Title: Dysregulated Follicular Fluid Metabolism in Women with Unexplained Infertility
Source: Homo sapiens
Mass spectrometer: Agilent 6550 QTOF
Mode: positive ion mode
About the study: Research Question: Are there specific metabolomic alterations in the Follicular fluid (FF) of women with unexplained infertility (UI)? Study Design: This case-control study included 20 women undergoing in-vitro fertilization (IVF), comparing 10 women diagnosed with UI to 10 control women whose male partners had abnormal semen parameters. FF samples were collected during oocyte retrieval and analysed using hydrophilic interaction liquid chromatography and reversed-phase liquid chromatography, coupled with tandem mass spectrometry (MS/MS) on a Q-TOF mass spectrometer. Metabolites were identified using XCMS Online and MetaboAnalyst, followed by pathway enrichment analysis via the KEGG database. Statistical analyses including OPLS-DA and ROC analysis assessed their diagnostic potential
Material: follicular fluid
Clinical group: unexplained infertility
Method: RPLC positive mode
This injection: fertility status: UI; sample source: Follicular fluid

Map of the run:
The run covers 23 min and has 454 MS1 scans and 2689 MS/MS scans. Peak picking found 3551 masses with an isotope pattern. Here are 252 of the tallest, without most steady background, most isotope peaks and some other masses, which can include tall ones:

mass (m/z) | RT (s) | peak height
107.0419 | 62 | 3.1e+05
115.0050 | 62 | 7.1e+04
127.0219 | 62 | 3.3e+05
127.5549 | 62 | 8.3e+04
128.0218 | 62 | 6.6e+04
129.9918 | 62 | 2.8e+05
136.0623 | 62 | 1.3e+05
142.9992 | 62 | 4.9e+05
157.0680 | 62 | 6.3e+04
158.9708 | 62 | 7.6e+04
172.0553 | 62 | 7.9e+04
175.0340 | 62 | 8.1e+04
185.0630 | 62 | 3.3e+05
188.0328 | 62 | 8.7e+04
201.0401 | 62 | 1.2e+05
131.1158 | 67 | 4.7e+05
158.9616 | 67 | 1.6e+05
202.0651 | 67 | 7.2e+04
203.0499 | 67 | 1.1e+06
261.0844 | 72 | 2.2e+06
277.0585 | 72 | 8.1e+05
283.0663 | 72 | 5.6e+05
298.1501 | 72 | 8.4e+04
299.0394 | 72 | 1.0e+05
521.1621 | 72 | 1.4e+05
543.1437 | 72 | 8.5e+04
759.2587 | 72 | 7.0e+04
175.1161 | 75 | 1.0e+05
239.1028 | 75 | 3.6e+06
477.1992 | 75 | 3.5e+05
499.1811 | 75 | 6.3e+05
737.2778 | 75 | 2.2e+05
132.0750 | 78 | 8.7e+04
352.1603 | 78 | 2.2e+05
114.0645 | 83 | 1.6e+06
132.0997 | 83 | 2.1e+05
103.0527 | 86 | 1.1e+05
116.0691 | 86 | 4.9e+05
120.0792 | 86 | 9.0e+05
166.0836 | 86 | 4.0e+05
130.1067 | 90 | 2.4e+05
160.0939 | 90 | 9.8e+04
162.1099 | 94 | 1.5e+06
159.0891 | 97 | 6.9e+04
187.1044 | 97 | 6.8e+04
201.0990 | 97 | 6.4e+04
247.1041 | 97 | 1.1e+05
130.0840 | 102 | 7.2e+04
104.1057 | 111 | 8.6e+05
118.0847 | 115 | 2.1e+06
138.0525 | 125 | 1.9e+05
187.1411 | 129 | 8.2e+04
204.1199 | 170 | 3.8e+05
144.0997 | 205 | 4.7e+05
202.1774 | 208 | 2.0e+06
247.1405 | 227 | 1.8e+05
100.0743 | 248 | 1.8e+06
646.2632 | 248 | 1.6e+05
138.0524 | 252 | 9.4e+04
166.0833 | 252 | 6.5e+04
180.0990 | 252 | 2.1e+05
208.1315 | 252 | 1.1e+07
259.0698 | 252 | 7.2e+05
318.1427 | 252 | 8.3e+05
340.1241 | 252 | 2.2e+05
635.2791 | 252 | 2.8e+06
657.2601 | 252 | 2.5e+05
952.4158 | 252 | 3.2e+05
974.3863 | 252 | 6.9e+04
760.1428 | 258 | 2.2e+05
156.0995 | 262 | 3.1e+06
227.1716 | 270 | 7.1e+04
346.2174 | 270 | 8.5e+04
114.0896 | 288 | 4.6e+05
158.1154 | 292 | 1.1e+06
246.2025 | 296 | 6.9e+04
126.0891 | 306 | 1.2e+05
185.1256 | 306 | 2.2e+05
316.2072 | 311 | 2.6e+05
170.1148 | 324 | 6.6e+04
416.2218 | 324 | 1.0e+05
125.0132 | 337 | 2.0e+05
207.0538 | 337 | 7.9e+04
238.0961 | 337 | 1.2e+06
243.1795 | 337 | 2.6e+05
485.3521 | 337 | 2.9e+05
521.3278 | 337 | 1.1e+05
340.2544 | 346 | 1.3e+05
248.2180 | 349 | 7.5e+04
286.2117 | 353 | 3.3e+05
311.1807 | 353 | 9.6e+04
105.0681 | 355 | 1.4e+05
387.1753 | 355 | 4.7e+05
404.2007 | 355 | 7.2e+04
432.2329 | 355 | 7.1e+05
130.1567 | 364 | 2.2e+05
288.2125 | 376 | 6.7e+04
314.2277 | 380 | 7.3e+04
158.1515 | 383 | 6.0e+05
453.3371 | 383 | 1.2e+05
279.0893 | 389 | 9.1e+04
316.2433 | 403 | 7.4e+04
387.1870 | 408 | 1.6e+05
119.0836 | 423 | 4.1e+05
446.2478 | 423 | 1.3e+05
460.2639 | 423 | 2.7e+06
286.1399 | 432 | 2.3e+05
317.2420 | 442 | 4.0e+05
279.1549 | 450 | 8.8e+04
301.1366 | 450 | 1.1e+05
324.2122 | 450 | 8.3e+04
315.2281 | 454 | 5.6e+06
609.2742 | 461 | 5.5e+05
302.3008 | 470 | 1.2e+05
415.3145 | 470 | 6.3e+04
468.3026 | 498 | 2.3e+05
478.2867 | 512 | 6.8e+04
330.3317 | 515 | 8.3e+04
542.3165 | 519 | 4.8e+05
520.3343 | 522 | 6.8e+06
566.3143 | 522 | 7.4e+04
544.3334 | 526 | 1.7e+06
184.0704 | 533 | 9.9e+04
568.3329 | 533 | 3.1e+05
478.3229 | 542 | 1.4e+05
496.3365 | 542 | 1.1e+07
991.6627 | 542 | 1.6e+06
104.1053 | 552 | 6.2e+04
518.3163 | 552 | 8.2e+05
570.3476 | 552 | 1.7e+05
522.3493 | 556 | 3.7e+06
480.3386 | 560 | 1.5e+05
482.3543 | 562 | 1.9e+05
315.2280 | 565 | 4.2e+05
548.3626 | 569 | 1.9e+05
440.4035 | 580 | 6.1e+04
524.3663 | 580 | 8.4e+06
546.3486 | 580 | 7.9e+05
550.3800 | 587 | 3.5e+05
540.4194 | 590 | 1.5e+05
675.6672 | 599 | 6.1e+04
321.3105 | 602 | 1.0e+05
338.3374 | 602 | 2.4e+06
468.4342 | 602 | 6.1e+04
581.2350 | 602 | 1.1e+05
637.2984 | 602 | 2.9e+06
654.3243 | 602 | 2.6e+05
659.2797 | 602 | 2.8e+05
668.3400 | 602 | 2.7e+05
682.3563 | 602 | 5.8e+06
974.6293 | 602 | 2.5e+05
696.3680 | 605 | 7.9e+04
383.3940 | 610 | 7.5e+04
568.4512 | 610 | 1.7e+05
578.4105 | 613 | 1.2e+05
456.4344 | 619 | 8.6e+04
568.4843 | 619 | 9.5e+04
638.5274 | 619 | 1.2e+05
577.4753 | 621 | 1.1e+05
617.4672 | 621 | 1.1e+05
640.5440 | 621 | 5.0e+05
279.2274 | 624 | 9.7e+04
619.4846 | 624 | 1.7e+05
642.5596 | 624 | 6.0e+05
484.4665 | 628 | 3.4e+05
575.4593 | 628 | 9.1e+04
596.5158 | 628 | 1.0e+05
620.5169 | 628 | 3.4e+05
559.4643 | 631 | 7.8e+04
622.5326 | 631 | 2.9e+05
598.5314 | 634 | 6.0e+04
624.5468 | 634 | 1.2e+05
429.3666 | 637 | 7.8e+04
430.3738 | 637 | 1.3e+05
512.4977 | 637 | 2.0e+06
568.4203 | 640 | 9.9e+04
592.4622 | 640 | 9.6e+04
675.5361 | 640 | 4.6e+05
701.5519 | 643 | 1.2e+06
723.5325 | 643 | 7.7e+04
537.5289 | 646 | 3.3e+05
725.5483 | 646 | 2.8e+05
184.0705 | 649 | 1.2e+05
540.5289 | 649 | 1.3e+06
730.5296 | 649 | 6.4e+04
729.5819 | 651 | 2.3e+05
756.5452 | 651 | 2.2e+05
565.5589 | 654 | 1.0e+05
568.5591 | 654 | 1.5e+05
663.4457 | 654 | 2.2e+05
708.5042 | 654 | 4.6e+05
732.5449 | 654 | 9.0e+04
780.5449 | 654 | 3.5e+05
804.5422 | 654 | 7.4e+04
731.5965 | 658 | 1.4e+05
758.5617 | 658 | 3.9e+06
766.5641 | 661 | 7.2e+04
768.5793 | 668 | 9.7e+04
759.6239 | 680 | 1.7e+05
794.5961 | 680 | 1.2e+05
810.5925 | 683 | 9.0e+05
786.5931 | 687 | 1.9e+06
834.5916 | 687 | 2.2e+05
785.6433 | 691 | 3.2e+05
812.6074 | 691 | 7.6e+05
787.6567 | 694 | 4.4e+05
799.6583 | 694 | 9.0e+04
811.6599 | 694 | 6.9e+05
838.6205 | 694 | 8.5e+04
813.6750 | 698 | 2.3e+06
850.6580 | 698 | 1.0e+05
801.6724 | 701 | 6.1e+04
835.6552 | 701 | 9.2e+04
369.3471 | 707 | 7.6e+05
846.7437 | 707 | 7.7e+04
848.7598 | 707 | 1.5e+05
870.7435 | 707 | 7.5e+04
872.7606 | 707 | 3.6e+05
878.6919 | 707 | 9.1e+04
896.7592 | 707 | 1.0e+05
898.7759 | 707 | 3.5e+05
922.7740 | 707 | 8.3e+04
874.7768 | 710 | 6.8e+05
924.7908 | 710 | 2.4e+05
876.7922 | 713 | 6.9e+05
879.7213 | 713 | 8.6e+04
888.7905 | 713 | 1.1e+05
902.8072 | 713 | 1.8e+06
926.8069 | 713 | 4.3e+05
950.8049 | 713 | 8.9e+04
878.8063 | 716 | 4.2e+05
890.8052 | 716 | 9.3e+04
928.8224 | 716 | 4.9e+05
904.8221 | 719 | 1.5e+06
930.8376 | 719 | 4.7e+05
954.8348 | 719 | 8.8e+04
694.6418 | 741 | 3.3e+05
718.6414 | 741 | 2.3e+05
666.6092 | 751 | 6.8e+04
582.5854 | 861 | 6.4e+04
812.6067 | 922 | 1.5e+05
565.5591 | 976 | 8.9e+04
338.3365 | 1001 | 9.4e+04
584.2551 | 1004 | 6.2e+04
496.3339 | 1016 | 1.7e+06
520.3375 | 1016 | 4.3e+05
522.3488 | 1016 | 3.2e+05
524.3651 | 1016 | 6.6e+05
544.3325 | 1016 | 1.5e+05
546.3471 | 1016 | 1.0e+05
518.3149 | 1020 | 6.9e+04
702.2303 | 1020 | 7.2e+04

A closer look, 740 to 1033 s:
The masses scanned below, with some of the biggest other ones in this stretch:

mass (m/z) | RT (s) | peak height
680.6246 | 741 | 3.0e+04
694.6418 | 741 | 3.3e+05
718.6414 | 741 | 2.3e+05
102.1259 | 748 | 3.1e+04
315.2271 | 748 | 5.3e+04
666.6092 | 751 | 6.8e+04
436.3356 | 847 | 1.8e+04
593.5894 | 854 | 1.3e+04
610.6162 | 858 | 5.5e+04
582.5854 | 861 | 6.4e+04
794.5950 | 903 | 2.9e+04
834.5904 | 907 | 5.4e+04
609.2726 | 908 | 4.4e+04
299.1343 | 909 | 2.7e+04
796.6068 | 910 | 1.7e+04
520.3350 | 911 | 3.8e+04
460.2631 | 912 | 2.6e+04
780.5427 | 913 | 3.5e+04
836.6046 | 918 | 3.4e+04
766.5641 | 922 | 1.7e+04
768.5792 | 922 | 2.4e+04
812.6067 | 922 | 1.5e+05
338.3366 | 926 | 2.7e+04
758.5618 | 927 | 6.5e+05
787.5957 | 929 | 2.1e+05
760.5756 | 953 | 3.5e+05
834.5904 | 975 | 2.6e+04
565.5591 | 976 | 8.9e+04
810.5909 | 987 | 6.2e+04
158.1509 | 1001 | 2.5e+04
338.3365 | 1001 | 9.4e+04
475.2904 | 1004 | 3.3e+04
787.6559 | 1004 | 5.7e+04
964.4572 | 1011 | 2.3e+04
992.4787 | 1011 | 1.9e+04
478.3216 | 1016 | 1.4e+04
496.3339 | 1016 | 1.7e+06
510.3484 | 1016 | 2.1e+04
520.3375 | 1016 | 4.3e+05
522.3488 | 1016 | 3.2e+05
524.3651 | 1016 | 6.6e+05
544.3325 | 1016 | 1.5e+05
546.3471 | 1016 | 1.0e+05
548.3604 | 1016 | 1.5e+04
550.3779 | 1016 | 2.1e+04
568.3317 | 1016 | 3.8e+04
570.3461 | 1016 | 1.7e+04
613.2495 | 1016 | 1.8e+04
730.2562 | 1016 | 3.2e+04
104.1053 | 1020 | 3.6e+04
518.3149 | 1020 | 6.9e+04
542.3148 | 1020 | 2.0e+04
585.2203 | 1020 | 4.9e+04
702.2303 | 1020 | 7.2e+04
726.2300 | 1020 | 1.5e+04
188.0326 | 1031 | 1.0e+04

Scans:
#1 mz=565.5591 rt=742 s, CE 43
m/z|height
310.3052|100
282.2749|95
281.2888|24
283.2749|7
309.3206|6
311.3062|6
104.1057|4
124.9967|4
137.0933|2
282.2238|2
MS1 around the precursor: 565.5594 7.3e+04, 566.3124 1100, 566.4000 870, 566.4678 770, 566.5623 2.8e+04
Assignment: Composition C36H73N2O2+; not identified further. This scan alone may not settle the call. Much of the strong signal is not assigned to this ion.

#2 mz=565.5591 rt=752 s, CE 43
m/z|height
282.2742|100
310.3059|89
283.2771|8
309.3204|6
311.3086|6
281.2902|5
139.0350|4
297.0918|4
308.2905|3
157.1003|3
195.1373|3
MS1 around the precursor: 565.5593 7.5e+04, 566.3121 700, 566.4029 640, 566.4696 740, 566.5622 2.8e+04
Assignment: Composition C36H73N2O2+; not identified further. This scan alone may not settle the call. Much of the strong signal is not assigned to this ion.

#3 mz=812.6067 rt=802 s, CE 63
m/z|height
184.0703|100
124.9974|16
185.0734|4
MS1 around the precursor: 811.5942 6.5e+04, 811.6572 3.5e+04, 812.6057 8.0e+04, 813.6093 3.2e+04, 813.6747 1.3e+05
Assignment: Best ion formula, uncertain: C46H85NO8P+. What was isolated is the M+2 isotope of that ion.

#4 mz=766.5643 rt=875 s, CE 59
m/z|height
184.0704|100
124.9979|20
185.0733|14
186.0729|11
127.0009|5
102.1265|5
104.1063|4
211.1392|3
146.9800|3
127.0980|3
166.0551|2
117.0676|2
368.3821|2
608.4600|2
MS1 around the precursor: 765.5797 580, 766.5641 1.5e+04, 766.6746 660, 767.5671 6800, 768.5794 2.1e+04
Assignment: Composition C44H81NO7P+; not identified further.
Annotated peaks:
- m/z 102.1265 C6H16N+
- m/z 104.1063 C5H14NO+
- m/z 124.9979 C2H6O4P+

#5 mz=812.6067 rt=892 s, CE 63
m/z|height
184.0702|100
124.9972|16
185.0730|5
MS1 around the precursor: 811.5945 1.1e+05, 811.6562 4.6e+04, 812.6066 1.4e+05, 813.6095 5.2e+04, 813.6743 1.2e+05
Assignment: Composition C46H87NO8P+; not identified further. This scan alone may not settle the call.

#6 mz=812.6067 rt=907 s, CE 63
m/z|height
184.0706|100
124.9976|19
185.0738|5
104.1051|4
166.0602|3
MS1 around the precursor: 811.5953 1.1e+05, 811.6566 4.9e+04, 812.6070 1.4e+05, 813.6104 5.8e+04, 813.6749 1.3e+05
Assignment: Fragments are those of a phosphatidylcholine. Mass fits PC 38:3, C46H86NO8P, as [M+H]+.

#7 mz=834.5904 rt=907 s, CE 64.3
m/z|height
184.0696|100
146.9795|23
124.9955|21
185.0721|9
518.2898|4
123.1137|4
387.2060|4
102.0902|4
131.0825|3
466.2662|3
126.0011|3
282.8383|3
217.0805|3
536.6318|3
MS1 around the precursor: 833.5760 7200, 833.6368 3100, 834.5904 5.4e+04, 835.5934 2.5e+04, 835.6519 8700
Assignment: Best ion formula, uncertain: C46H86NNaO8P+. Another ion of the same compound would help confirm this.

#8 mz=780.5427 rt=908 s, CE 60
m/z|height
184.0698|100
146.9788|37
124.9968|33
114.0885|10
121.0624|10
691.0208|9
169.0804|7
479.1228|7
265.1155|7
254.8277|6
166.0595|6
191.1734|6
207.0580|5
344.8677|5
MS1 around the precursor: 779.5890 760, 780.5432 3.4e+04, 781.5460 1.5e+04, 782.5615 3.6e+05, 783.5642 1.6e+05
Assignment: Best ion formula, uncertain: C42H80NNaO8P+. Class: Glycerophospholipids. Another ion of the same compound would help confirm this.
Annotated peaks:
- m/z 121.0624 C6H10NaO+
- m/z 265.1155 C9H23NaO5P+

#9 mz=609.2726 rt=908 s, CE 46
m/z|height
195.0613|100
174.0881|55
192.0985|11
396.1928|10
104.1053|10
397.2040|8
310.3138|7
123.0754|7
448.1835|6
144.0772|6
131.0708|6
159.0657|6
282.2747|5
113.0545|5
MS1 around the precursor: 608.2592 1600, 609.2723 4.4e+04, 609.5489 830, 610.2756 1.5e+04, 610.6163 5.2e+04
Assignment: Composition C33H41N2O9+; not identified further. This scan alone may not settle the call.

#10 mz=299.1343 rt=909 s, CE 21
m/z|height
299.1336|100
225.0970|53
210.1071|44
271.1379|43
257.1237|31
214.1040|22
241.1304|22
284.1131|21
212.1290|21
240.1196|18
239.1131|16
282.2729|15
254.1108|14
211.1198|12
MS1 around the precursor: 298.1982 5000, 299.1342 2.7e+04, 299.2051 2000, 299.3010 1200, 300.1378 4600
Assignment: Mass differences fit C2H2O to 257.1237, C2H4O2 to 239.1131. Formula candidates: C12H19N4O5+ 0.25; C10H24N2O6P+ 0.11. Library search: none.

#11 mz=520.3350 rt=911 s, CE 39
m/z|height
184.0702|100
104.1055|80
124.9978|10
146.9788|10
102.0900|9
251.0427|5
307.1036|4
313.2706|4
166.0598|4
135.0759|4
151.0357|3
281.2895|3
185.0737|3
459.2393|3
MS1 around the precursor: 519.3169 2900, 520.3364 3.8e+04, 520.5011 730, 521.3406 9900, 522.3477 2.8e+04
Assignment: Composition C26H51NO7P+; not identified further. This scan alone may not settle the call.

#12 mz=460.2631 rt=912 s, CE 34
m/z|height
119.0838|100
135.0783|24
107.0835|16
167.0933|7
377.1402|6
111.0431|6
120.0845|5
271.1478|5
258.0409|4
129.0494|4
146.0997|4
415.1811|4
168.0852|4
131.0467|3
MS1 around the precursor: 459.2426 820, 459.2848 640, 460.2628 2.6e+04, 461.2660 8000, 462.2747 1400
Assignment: Composition C26H38NO6+; not identified further. This scan alone may not settle the call.
Annotated peaks:
- m/z 111.0431 C6H7O2+
- m/z 119.0838 C9H11+

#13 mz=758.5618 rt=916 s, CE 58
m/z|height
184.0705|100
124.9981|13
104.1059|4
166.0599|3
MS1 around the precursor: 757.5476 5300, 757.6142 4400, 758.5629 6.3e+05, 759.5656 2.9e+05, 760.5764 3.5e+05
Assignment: Composition C42H81NO8P+; not identified further.
Annotated peaks:
- m/z 124.9981 C2H6O4P+

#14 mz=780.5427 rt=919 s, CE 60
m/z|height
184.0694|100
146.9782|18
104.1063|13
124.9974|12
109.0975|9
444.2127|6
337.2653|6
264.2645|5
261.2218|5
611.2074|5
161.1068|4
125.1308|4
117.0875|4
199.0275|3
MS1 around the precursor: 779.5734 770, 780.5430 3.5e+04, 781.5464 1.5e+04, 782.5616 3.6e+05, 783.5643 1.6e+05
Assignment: Best ion formula, uncertain: C42H80NNaO8P+. Another ion of the same compound would help confirm this.
Annotated peaks:
- m/z 104.1063 C5H14NO+
- m/z 125.1308 C9H17+
- m/z 264.2645 C16H35NNa+
- m/z 444.2127 C21H35NO7P+

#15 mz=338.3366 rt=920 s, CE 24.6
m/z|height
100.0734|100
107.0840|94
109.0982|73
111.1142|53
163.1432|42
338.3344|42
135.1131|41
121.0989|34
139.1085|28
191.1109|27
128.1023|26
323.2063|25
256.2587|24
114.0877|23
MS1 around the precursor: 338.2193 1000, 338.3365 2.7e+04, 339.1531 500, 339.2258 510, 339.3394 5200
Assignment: By mass alone: 107.0840 C8H11+. No confident formula. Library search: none.

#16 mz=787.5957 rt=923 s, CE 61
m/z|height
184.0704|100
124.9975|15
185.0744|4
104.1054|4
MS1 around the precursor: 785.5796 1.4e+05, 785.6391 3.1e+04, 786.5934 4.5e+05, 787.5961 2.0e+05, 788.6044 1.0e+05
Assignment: Best ion formula, uncertain: C44H85NO8P+. What was isolated is the M+1 isotope of that ion.

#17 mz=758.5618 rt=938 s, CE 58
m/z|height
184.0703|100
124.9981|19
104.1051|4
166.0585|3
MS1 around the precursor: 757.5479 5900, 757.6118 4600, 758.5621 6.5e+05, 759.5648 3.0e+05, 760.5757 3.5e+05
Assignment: [M+H]+ of PC 34:2, C42H80NO8P (rule-based lipid annotation).
Annotated peaks:
- m/z 124.9981 C2H6O4P+

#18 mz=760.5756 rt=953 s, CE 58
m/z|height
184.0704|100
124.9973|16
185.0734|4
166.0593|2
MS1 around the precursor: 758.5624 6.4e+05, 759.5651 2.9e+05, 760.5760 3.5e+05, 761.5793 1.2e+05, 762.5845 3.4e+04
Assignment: Best ion formula, uncertain: C42H81NO8P+. What was isolated is the M+2 isotope of that ion.

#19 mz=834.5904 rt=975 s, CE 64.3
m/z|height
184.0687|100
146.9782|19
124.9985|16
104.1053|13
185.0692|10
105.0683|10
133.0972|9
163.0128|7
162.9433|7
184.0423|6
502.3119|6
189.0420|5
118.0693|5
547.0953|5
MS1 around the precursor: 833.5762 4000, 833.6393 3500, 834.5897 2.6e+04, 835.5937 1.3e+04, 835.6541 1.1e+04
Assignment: Composition C46H86NNaO8P+; not identified further. Class: Glycerophospholipids. Another ion of the same compound would help confirm this.
Annotated peaks:
- m/z 104.1053 C5H14NO+
- m/z 105.0683 C8H9+

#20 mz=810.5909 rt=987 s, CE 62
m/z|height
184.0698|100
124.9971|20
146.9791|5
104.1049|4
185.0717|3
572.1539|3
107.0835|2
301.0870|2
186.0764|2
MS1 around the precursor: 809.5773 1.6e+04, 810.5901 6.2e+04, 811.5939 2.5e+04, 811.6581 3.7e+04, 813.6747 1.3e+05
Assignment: Composition C46H85NO8P+; not identified further. This scan alone may not settle the call.

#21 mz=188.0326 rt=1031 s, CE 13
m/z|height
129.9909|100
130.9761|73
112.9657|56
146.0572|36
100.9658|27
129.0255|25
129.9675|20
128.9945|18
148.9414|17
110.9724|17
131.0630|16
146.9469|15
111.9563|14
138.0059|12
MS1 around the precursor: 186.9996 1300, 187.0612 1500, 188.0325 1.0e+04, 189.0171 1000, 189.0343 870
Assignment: No confident formula. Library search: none.

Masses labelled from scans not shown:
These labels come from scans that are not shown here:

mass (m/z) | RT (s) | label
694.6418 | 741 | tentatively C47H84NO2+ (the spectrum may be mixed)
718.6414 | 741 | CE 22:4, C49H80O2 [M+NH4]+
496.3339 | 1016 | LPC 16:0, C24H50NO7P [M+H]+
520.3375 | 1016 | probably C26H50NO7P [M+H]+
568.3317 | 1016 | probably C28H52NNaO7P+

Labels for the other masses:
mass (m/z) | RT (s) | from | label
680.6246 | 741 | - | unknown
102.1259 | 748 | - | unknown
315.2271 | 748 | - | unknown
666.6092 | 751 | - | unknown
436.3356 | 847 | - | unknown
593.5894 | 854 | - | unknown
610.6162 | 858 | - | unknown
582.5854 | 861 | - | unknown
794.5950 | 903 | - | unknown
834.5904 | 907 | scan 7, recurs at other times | tentatively C46H86NNaO8P+ (perhaps background, or a peak's tail)
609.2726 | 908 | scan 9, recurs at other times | probably C33H41N2O9+ (perhaps background, or a peak's tail)
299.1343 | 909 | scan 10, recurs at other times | unknown (perhaps background, or a peak's tail)
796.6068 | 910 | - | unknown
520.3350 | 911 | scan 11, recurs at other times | probably C26H51NO7P+ (perhaps background, or a peak's tail)
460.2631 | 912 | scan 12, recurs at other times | probably C26H38NO6+ (perhaps background, or a peak's tail)
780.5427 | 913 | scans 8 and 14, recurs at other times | tentatively C42H80NNaO8P+ (perhaps background, or a peak's tail)
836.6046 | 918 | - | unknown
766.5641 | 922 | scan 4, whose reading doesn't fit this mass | unknown
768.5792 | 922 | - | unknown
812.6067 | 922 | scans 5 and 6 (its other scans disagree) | PC 38:3, C46H86NO8P [M+H]+
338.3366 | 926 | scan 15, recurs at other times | unknown (perhaps background, or a peak's tail)
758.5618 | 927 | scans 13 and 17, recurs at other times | PC 34:2, C42H80NO8P [M+H]+ (perhaps background, or a peak's tail)
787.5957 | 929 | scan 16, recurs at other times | perhaps an isotope peak of C44H85NO8P+ (perhaps background, or a peak's tail)
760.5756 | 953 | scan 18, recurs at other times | perhaps an isotope peak of C42H81NO8P+ (perhaps background, or a peak's tail)
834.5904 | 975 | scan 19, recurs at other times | probably C46H86NNaO8P+ (perhaps background, or a peak's tail)
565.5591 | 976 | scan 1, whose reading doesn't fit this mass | unknown
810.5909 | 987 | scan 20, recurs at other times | probably C46H85NO8P+ (perhaps background, or a peak's tail)
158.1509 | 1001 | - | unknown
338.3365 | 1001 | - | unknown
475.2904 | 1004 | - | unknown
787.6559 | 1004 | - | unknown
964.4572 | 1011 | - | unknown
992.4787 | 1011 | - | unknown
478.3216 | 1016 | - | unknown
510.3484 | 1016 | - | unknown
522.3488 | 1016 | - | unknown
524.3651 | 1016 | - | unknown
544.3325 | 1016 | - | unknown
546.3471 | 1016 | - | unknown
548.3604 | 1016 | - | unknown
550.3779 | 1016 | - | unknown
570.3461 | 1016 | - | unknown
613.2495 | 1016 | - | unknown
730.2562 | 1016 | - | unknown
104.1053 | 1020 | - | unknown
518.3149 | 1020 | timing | probably [M+Na]+ of the molecule that gives 496.3339 (LPC 16:0)
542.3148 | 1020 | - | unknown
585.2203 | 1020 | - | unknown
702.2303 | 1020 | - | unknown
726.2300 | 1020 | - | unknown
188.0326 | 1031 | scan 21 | unknown

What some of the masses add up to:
- At 1016 s, 2 masses probably come from one molecule, LPC 16:0 (C24H50NO7P): 496.3339 [M+H]+ and 518.3149 [M+Na]+.